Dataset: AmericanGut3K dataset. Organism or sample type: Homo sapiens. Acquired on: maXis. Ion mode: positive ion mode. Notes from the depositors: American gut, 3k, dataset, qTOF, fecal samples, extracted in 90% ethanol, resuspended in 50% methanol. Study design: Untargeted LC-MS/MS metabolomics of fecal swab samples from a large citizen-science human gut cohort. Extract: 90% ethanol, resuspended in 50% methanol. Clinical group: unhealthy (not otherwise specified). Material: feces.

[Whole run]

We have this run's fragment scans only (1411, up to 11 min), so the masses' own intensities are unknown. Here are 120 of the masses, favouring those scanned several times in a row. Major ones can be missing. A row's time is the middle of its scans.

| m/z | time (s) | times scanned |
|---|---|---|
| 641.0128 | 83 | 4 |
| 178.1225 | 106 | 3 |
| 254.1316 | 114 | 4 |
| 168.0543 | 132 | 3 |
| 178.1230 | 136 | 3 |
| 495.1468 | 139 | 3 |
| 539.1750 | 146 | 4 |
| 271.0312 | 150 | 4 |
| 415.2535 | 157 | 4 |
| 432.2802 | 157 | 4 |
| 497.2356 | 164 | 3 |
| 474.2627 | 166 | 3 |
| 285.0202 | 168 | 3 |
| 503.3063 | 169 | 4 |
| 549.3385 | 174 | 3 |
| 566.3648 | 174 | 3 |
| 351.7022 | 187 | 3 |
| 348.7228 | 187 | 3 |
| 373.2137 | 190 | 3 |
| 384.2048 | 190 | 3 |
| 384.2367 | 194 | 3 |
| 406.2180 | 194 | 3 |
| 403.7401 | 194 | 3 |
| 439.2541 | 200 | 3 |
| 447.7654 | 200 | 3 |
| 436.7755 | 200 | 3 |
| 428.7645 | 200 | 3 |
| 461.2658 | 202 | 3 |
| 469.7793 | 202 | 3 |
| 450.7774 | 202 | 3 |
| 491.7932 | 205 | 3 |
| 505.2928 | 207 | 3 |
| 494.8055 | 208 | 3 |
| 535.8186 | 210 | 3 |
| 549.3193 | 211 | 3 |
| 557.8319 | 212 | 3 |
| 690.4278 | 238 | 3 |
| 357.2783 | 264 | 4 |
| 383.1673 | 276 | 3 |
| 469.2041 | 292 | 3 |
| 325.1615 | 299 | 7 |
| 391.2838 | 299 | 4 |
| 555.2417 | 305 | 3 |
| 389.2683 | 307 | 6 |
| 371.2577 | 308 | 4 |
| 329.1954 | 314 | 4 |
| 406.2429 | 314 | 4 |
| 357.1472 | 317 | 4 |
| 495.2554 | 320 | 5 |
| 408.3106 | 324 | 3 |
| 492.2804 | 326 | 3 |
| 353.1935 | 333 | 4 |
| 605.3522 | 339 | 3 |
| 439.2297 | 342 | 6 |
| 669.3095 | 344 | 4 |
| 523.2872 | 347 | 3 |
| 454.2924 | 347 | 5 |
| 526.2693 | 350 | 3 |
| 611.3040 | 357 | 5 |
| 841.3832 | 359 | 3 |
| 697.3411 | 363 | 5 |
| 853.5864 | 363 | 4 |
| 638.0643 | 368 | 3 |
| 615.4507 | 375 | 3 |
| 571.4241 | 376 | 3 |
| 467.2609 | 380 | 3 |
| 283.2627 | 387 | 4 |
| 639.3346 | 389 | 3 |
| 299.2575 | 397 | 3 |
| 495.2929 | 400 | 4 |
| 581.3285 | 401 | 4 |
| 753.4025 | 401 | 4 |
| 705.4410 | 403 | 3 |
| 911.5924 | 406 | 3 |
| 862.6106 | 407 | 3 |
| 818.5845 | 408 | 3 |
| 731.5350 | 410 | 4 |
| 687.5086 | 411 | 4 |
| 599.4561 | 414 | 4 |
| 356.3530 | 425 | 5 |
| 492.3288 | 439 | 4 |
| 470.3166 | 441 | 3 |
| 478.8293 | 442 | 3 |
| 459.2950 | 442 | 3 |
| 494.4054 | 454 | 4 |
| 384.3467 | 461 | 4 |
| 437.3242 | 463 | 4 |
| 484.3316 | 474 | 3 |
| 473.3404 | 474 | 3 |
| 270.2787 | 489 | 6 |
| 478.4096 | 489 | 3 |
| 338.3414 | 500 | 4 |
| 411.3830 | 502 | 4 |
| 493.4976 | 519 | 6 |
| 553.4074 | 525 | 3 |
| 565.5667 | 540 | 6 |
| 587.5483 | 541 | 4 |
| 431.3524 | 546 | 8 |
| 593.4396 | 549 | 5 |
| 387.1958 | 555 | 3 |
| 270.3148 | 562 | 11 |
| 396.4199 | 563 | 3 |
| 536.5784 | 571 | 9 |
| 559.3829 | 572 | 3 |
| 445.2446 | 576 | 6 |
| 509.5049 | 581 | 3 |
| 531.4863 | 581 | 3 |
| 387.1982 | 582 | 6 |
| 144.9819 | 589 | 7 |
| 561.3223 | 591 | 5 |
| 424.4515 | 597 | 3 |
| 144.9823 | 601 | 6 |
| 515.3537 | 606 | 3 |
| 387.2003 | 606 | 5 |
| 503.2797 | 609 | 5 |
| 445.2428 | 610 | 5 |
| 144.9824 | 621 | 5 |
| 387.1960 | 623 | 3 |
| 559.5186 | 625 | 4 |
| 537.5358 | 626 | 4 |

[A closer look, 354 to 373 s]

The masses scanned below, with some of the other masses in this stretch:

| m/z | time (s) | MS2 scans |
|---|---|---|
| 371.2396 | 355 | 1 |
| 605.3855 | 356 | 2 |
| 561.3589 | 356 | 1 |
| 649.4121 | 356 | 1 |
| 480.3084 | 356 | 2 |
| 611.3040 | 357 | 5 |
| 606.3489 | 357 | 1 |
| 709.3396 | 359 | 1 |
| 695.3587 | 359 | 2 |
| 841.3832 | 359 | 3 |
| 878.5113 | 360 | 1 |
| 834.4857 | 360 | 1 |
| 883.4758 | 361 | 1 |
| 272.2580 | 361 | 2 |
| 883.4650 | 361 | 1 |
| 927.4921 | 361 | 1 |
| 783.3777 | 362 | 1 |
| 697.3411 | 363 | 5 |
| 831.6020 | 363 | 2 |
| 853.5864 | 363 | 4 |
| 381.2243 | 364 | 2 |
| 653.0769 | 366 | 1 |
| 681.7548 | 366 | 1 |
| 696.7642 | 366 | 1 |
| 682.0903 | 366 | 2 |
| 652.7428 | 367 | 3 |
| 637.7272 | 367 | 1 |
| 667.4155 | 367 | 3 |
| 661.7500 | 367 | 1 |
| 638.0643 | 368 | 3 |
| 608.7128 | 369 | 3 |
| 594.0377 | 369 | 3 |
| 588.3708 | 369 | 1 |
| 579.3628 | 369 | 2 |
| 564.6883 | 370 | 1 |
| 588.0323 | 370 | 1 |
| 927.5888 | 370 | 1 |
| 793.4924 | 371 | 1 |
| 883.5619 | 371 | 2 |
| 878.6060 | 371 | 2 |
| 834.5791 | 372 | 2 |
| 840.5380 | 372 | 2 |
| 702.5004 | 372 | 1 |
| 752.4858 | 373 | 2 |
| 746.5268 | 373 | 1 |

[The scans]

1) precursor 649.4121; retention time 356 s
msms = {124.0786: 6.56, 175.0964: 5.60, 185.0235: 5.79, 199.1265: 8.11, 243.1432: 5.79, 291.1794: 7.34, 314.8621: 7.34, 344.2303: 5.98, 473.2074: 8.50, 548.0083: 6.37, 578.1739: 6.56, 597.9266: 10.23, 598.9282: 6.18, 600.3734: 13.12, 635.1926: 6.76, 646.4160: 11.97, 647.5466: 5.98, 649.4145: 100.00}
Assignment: Composition C31H62NaO12+; not identified further. This ion alone may not settle the call.

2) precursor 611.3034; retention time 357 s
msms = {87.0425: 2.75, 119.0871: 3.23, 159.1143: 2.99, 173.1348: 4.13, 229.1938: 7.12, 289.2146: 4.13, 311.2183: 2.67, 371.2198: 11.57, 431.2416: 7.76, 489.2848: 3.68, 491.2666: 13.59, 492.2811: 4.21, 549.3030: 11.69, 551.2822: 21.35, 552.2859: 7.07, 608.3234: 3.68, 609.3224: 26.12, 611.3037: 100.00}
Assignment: Best ion formula, uncertain: C29H48NaO12+. This scan alone may not settle the call.
Fragment ions:
  m/z 611.3037 C29H48NaO12+ (precursor)
  m/z 551.2822 C27H44NaO10+ (C2H4O2 lost)
  m/z 549.3030 C28H46NaO9+ (CH2O3 lost)
  m/z 489.2848 C28H41O7+
  m/z 431.2416 C23H36NaO6+ (C6H12O6 lost)
  m/z 371.2198 C21H32NaO4+
  m/z 311.2183 C16H32NaO4+
  m/z 229.1938 C17H25+

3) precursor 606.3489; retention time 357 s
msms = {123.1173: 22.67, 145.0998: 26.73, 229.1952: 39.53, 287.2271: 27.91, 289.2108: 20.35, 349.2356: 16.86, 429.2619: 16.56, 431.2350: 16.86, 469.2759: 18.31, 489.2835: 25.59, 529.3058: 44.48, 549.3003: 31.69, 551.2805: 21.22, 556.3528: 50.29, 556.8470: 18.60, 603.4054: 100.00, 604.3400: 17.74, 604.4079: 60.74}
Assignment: Best ion formula, uncertain: C29H52NO12+.

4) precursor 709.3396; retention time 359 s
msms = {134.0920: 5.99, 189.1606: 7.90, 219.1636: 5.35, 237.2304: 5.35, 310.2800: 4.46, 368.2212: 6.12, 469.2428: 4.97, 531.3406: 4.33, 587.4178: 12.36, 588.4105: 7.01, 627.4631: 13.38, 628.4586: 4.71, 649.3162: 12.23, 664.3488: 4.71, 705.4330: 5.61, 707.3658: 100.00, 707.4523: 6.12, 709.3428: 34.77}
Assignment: Best ion formula, uncertain: C34H54NaO14+. This scan alone may not settle the call. Much of the strong signal is not assigned to this ion.

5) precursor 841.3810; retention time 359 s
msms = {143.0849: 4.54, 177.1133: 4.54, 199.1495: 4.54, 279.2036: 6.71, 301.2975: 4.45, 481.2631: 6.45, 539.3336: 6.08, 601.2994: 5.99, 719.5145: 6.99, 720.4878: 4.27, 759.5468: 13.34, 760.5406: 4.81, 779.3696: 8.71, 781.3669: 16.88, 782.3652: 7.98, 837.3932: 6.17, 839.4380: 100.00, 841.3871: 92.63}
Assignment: Best ion formula, uncertain: C41H54N8NaO10+. This scan alone may not settle the call.

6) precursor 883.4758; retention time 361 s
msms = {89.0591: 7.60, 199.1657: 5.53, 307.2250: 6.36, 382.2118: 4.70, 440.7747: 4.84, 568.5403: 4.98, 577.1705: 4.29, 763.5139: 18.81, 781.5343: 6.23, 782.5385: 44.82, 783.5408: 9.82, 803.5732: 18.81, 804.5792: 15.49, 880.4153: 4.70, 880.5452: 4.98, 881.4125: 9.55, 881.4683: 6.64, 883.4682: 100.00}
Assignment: By mass alone: 89.0591 C4H9O2+. Possible markers: 89.0591 (polyethylene glycol unit). No formula scored well. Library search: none.

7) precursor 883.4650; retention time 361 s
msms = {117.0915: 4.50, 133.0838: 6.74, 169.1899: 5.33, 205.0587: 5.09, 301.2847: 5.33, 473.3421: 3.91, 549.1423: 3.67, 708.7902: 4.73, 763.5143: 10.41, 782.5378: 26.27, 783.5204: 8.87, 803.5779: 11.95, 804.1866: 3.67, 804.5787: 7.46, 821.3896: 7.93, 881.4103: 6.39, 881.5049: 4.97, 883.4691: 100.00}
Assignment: By mass alone: 117.0915 C6H13O2+. No formula scored well. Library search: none.

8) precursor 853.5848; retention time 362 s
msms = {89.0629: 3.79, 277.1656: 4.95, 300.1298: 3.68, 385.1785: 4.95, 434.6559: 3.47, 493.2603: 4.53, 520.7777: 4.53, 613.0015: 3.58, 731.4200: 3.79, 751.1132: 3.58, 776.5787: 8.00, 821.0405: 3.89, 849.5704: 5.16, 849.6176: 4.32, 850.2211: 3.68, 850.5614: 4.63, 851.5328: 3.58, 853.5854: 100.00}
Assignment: Best ion formula, uncertain: C42H86NaO15+. This ion alone may not settle the call.

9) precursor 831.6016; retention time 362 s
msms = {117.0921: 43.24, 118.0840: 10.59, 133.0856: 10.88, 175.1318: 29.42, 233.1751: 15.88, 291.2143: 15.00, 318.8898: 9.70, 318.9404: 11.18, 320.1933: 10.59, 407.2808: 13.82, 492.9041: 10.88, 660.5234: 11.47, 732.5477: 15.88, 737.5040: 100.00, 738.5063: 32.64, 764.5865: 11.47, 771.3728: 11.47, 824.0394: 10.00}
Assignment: Composition C42H87O15+; not identified further. This scan alone may not settle the call.

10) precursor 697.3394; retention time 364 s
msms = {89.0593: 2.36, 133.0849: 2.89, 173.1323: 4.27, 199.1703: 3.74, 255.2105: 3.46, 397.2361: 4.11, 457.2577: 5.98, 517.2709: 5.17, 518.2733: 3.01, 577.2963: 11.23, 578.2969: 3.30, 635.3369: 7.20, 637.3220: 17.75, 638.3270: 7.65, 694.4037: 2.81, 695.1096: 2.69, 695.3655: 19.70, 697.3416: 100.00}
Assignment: Best ion formula, uncertain: C33H54NaO14+. This scan alone may not settle the call.
Fragment ions:
  m/z 697.3416 C33H54NaO14+ (precursor)
  m/z 635.3369 C32H52NaO11+ (CH2O3 lost)
  m/z 518.2733 C25H42O11+•
  m/z 457.2577 C25H38NaO6+
  m/z 397.2361 C23H34NaO4+
  m/z 255.2105 C19H27+
  m/z 173.1323 C13H17+
  m/z 133.0849 C6H13O3+
  m/z 89.0593 C4H9O2+

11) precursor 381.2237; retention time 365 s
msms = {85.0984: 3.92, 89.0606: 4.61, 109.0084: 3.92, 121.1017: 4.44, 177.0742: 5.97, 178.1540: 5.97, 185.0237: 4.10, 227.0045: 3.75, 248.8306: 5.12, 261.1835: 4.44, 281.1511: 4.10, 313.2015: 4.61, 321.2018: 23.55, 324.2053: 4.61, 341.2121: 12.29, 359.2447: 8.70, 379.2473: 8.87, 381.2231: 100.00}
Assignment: Best ion formula, uncertain: C19H34NaO6+. This scan alone may not settle the call.

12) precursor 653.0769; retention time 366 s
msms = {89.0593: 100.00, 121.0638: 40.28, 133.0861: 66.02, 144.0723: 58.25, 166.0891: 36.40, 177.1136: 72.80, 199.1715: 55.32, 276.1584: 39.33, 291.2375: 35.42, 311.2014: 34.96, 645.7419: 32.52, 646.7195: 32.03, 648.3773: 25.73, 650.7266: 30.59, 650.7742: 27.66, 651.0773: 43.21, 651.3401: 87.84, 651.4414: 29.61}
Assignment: By mass alone: 133.0861 C6H13O3+, 89.0593 C4H9O2+. Possible markers: 133.0861 (polyethylene glycol unit), 89.0593 (polyethylene glycol unit). No formula scored well. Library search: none.

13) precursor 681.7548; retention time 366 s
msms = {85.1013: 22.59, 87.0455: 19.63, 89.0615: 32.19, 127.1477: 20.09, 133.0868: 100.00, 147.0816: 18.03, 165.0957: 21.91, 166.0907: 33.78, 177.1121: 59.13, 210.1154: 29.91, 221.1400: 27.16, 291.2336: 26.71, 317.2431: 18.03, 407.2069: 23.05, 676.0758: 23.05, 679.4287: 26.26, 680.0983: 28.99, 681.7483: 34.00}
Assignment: By mass alone: 127.1477 C9H19+, 85.1013 C6H13+. No formula scored well. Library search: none.

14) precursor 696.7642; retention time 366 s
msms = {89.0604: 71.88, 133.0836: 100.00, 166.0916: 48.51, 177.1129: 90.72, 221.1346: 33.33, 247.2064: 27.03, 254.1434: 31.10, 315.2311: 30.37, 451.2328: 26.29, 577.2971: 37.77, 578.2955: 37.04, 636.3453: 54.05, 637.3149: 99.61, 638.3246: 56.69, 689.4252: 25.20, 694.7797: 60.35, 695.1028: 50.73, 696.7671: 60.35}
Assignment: By mass alone: 89.0604 C4H9O2+. Possible markers: 89.0604 (polyethylene glycol unit). No formula scored well. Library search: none.

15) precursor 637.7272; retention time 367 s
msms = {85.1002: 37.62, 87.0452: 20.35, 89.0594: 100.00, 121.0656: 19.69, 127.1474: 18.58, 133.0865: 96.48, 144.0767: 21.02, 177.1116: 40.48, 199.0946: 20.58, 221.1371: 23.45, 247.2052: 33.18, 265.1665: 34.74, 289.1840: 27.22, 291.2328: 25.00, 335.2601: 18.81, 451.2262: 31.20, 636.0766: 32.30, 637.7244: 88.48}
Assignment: By mass alone: 133.0865 C6H13O3+, 127.1474 C9H19+, 89.0594 C4H9O2+, 85.1002 C6H13+. Possible markers: 133.0865 (polyethylene glycol unit), 89.0594 (polyethylene glycol unit). No formula scored well. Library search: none.

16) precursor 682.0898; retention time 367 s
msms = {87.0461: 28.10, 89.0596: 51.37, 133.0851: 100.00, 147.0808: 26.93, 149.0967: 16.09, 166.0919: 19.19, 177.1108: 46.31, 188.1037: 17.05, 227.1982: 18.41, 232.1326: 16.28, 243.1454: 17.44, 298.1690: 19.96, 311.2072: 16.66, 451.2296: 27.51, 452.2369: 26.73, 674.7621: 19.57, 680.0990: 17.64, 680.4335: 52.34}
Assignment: By mass alone: 149.0967 C10H13O+, 89.0596 C4H9O2+. Possible markers: 89.0596 (polyethylene glycol unit). No formula scored well. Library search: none.

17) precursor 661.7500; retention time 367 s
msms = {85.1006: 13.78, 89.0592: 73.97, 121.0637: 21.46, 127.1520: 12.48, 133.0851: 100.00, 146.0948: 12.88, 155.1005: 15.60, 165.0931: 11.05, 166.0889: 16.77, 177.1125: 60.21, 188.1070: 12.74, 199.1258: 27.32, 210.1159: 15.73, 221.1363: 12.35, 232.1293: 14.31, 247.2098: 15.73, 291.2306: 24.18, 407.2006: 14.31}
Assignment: By mass alone: 89.0592 C4H9O2+, 85.1006 C6H13+. Possible markers: 89.0592 (polyethylene glycol unit). No formula scored well. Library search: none.

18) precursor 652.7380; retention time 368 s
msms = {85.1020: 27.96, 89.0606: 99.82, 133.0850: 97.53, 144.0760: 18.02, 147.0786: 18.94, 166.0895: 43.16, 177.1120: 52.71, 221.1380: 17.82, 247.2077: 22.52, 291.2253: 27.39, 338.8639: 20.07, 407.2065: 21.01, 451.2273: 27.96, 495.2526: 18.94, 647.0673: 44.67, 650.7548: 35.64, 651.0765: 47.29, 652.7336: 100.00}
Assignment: By mass alone: 144.0760 C5H10N3O2+, 85.1020 C6H13+. No formula scored well. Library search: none.

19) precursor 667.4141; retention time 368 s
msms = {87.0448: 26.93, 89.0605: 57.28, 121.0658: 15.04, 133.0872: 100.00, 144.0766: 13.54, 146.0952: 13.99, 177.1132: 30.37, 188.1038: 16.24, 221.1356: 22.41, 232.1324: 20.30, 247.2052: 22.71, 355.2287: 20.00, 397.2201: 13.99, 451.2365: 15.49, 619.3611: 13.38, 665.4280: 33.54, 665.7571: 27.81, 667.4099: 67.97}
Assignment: By mass alone: 89.0605 C4H9O2+, 87.0448 C4H7O2+. Possible markers: 89.0605 (polyethylene glycol unit). No formula scored well. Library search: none.

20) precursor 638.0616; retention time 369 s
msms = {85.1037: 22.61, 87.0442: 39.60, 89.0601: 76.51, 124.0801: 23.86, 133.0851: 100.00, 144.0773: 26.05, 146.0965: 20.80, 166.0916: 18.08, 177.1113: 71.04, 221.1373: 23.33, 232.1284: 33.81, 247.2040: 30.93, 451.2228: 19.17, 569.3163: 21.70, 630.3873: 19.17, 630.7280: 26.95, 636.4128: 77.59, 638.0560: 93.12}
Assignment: By mass alone: 146.0965 C10H12N+, 89.0601 C4H9O2+, 87.0442 C4H7O2+. Possible markers: 89.0601 (polyethylene glycol unit). No formula scored well. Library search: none.

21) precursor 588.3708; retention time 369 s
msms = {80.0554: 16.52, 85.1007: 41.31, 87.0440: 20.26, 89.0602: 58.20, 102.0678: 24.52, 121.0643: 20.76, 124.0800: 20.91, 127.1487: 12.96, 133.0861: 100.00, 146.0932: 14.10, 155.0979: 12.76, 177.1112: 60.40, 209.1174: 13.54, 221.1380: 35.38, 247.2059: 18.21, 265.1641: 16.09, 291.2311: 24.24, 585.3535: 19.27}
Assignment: By mass alone: 133.0861 C6H13O3+, 127.1487 C9H19+, 89.0602 C4H9O2+, 87.0440 C4H7O2+, 85.1007 C6H13+. Possible markers: 133.0861 (polyethylene glycol unit), 89.0602 (polyethylene glycol unit). No formula scored well. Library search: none.

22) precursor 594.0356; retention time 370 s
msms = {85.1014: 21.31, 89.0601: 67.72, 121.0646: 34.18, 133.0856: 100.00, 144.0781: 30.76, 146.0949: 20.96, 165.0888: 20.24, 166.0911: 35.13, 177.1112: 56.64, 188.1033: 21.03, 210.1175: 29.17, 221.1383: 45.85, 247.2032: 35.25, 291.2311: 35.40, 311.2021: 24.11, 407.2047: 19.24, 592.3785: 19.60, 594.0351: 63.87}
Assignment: By mass alone: 89.0601 C4H9O2+, 85.1014 C6H13+. Possible markers: 89.0601 (polyethylene glycol unit). No formula scored well. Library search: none.

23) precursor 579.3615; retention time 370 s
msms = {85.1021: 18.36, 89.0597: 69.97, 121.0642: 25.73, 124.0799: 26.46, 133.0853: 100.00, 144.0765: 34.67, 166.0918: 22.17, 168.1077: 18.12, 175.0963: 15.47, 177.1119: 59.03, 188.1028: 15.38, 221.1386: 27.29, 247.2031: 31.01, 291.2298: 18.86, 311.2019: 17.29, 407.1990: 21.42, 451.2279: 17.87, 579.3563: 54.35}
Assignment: By mass alone: 89.0597 C4H9O2+. Possible markers: 89.0597 (polyethylene glycol unit). No formula scored well. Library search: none.

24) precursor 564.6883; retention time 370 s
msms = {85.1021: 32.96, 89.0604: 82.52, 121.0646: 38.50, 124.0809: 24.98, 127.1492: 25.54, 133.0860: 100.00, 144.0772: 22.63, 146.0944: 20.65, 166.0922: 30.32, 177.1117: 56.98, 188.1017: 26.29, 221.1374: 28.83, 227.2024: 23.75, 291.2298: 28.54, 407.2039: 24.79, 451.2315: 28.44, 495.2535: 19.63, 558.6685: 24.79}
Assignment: By mass alone: 133.0860 C6H13O3+, 89.0604 C4H9O2+. Possible markers: 133.0860 (polyethylene glycol unit), 89.0604 (polyethylene glycol unit). No formula scored well. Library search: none.

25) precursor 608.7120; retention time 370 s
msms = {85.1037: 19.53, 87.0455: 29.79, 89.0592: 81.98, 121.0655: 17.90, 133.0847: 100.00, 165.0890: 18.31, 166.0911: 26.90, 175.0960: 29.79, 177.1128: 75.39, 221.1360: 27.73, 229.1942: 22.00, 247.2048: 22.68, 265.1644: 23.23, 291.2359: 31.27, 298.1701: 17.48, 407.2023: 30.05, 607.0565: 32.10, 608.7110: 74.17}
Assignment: By mass alone: 121.0655 C8H9O+, 89.0592 C4H9O2+. Possible markers: 89.0592 (polyethylene glycol unit). No formula scored well. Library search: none.

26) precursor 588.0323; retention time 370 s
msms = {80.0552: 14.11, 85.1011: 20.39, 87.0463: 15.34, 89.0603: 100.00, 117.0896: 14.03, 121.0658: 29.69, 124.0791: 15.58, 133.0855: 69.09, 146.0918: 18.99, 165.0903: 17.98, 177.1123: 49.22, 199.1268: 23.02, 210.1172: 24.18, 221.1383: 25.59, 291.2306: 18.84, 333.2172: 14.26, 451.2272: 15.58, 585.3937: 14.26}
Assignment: By mass alone: 146.0918 C5H12N3O2+, 89.0603 C4H9O2+, 85.1011 C6H13+. Possible markers: 89.0603 (polyethylene glycol unit). No formula scored well. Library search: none.

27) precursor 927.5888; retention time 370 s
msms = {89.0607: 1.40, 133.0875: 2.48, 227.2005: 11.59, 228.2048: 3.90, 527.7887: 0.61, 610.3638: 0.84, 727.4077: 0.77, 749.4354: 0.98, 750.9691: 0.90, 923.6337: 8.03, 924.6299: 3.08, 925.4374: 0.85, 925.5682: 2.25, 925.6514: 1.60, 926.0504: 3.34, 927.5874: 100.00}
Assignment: Best ion formula, uncertain: C44H88NaO18+. This scan alone may not settle the call.

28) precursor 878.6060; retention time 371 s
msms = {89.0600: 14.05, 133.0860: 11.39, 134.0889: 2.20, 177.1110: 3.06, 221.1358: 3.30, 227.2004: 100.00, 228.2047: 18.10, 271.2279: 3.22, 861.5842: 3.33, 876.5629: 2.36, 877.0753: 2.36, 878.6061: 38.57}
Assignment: Best ion formula, uncertain: C42H88NO17+. The call may need more than this one scan.
Ranked candidates for C42H84O17 [M+NH4]+:
  CCCCCCCCCCCC(=O)OCCOCCOCCOCCOCCOCCOCCOCCOCCOCCOCCOCCOCCOCCOCCO, p=0.40
  other, p=0.60
Fragment ions:
  m/z 878.6061 C42H88NO17+ (precursor)
  m/z 227.2004 C14H27O2+
  m/z 133.0860 C6H13O3+
  m/z 89.0600 C4H9O2+

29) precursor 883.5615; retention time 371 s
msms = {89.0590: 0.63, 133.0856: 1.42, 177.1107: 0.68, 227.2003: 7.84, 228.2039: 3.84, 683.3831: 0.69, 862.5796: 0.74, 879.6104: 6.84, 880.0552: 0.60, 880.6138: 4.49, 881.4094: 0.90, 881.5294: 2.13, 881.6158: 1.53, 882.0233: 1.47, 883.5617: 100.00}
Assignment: Tentatively CCCCCCCCCCCC(=O)OCCOCCOCCOCCOCCOCCOCCOCCOCCOCCOCCOCCOCCOCCOCCO or a related isomer (C42H84O17, [M+Na]+).

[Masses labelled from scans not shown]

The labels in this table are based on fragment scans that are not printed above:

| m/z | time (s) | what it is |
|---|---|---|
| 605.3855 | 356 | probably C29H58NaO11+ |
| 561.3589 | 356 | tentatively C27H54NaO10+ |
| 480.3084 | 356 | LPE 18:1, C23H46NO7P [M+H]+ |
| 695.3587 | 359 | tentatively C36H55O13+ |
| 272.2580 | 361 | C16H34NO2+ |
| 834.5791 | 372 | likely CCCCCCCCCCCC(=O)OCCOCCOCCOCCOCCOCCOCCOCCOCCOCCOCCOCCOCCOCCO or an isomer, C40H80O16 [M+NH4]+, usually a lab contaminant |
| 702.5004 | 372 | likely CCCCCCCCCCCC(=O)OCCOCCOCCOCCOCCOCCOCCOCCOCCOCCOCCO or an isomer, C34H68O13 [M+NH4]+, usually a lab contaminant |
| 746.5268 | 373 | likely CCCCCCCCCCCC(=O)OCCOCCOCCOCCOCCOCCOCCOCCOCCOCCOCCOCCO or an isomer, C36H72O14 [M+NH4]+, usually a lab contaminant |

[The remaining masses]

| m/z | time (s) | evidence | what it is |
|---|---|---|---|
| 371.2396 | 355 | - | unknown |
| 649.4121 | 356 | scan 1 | probably C31H62NaO12+ |
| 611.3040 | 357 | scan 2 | tentatively C29H48NaO12+ |
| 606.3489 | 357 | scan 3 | tentatively C29H52NO12+ |
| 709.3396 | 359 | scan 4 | tentatively C34H54NaO14+ (the spectrum may be mixed) |
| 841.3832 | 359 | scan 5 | tentatively C41H54N8NaO10+ |
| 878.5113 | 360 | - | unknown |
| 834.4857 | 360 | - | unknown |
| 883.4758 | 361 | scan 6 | unknown |
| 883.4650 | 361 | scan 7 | unknown |
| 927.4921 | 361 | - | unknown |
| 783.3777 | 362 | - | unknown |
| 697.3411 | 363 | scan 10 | tentatively C33H54NaO14+ |
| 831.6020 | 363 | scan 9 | probably C42H87O15+ |
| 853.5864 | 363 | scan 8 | tentatively C42H86NaO15+ |
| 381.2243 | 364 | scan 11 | tentatively C19H34NaO6+ |
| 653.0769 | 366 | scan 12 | unknown |
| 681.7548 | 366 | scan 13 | unknown |
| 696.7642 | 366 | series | likely a PEG-type polymer or detergent, one of a series 44.026 Da apart in neutral mass |
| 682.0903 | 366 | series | likely a PEG-type polymer or detergent, one of a series 44.026 Da apart in neutral mass |
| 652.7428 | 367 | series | likely a PEG-type polymer or detergent, one of a series 44.026 Da apart in neutral mass |
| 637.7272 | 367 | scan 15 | unknown |
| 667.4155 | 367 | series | likely a PEG-type polymer or detergent, one of a series 44.026 Da apart in neutral mass |
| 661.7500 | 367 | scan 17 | unknown |
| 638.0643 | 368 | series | likely a PEG-type polymer or detergent, one of a series 44.026 Da apart in neutral mass |
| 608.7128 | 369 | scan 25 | unknown |
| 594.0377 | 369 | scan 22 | unknown |
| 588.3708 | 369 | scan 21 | unknown |
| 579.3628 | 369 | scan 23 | unknown |
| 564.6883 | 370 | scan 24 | unknown |
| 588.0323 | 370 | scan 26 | unknown |
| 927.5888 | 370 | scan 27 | tentatively C44H88NaO18+ |
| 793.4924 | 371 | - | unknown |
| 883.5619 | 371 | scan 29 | tentatively CCCCCCCCCCCC(=O)OCCOCCOCCOCCOCCOCCOCCOCCOCCOCCOCCOCCOCCOCCOCCO or an isomer, C42H84O17 [M+Na]+, usually a lab contaminant |
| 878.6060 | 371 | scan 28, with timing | probably [M+NH4]+ of the molecule that gives 883.5619 (C42H84O17), usually a lab contaminant |
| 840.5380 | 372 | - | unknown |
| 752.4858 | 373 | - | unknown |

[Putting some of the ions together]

- At 371 s, 2 masses probably come from one molecule, tentatively CCCCCCCCCCCC(=O)OCCOCCOCCOCCOCCOCCOCCOCCOCCOCCOCCOCCOCCOCCOCCO or an isomer (C42H84O17), usually a lab contaminant: 883.5619 [M+Na]+ and 878.6060 [M+NH4]+.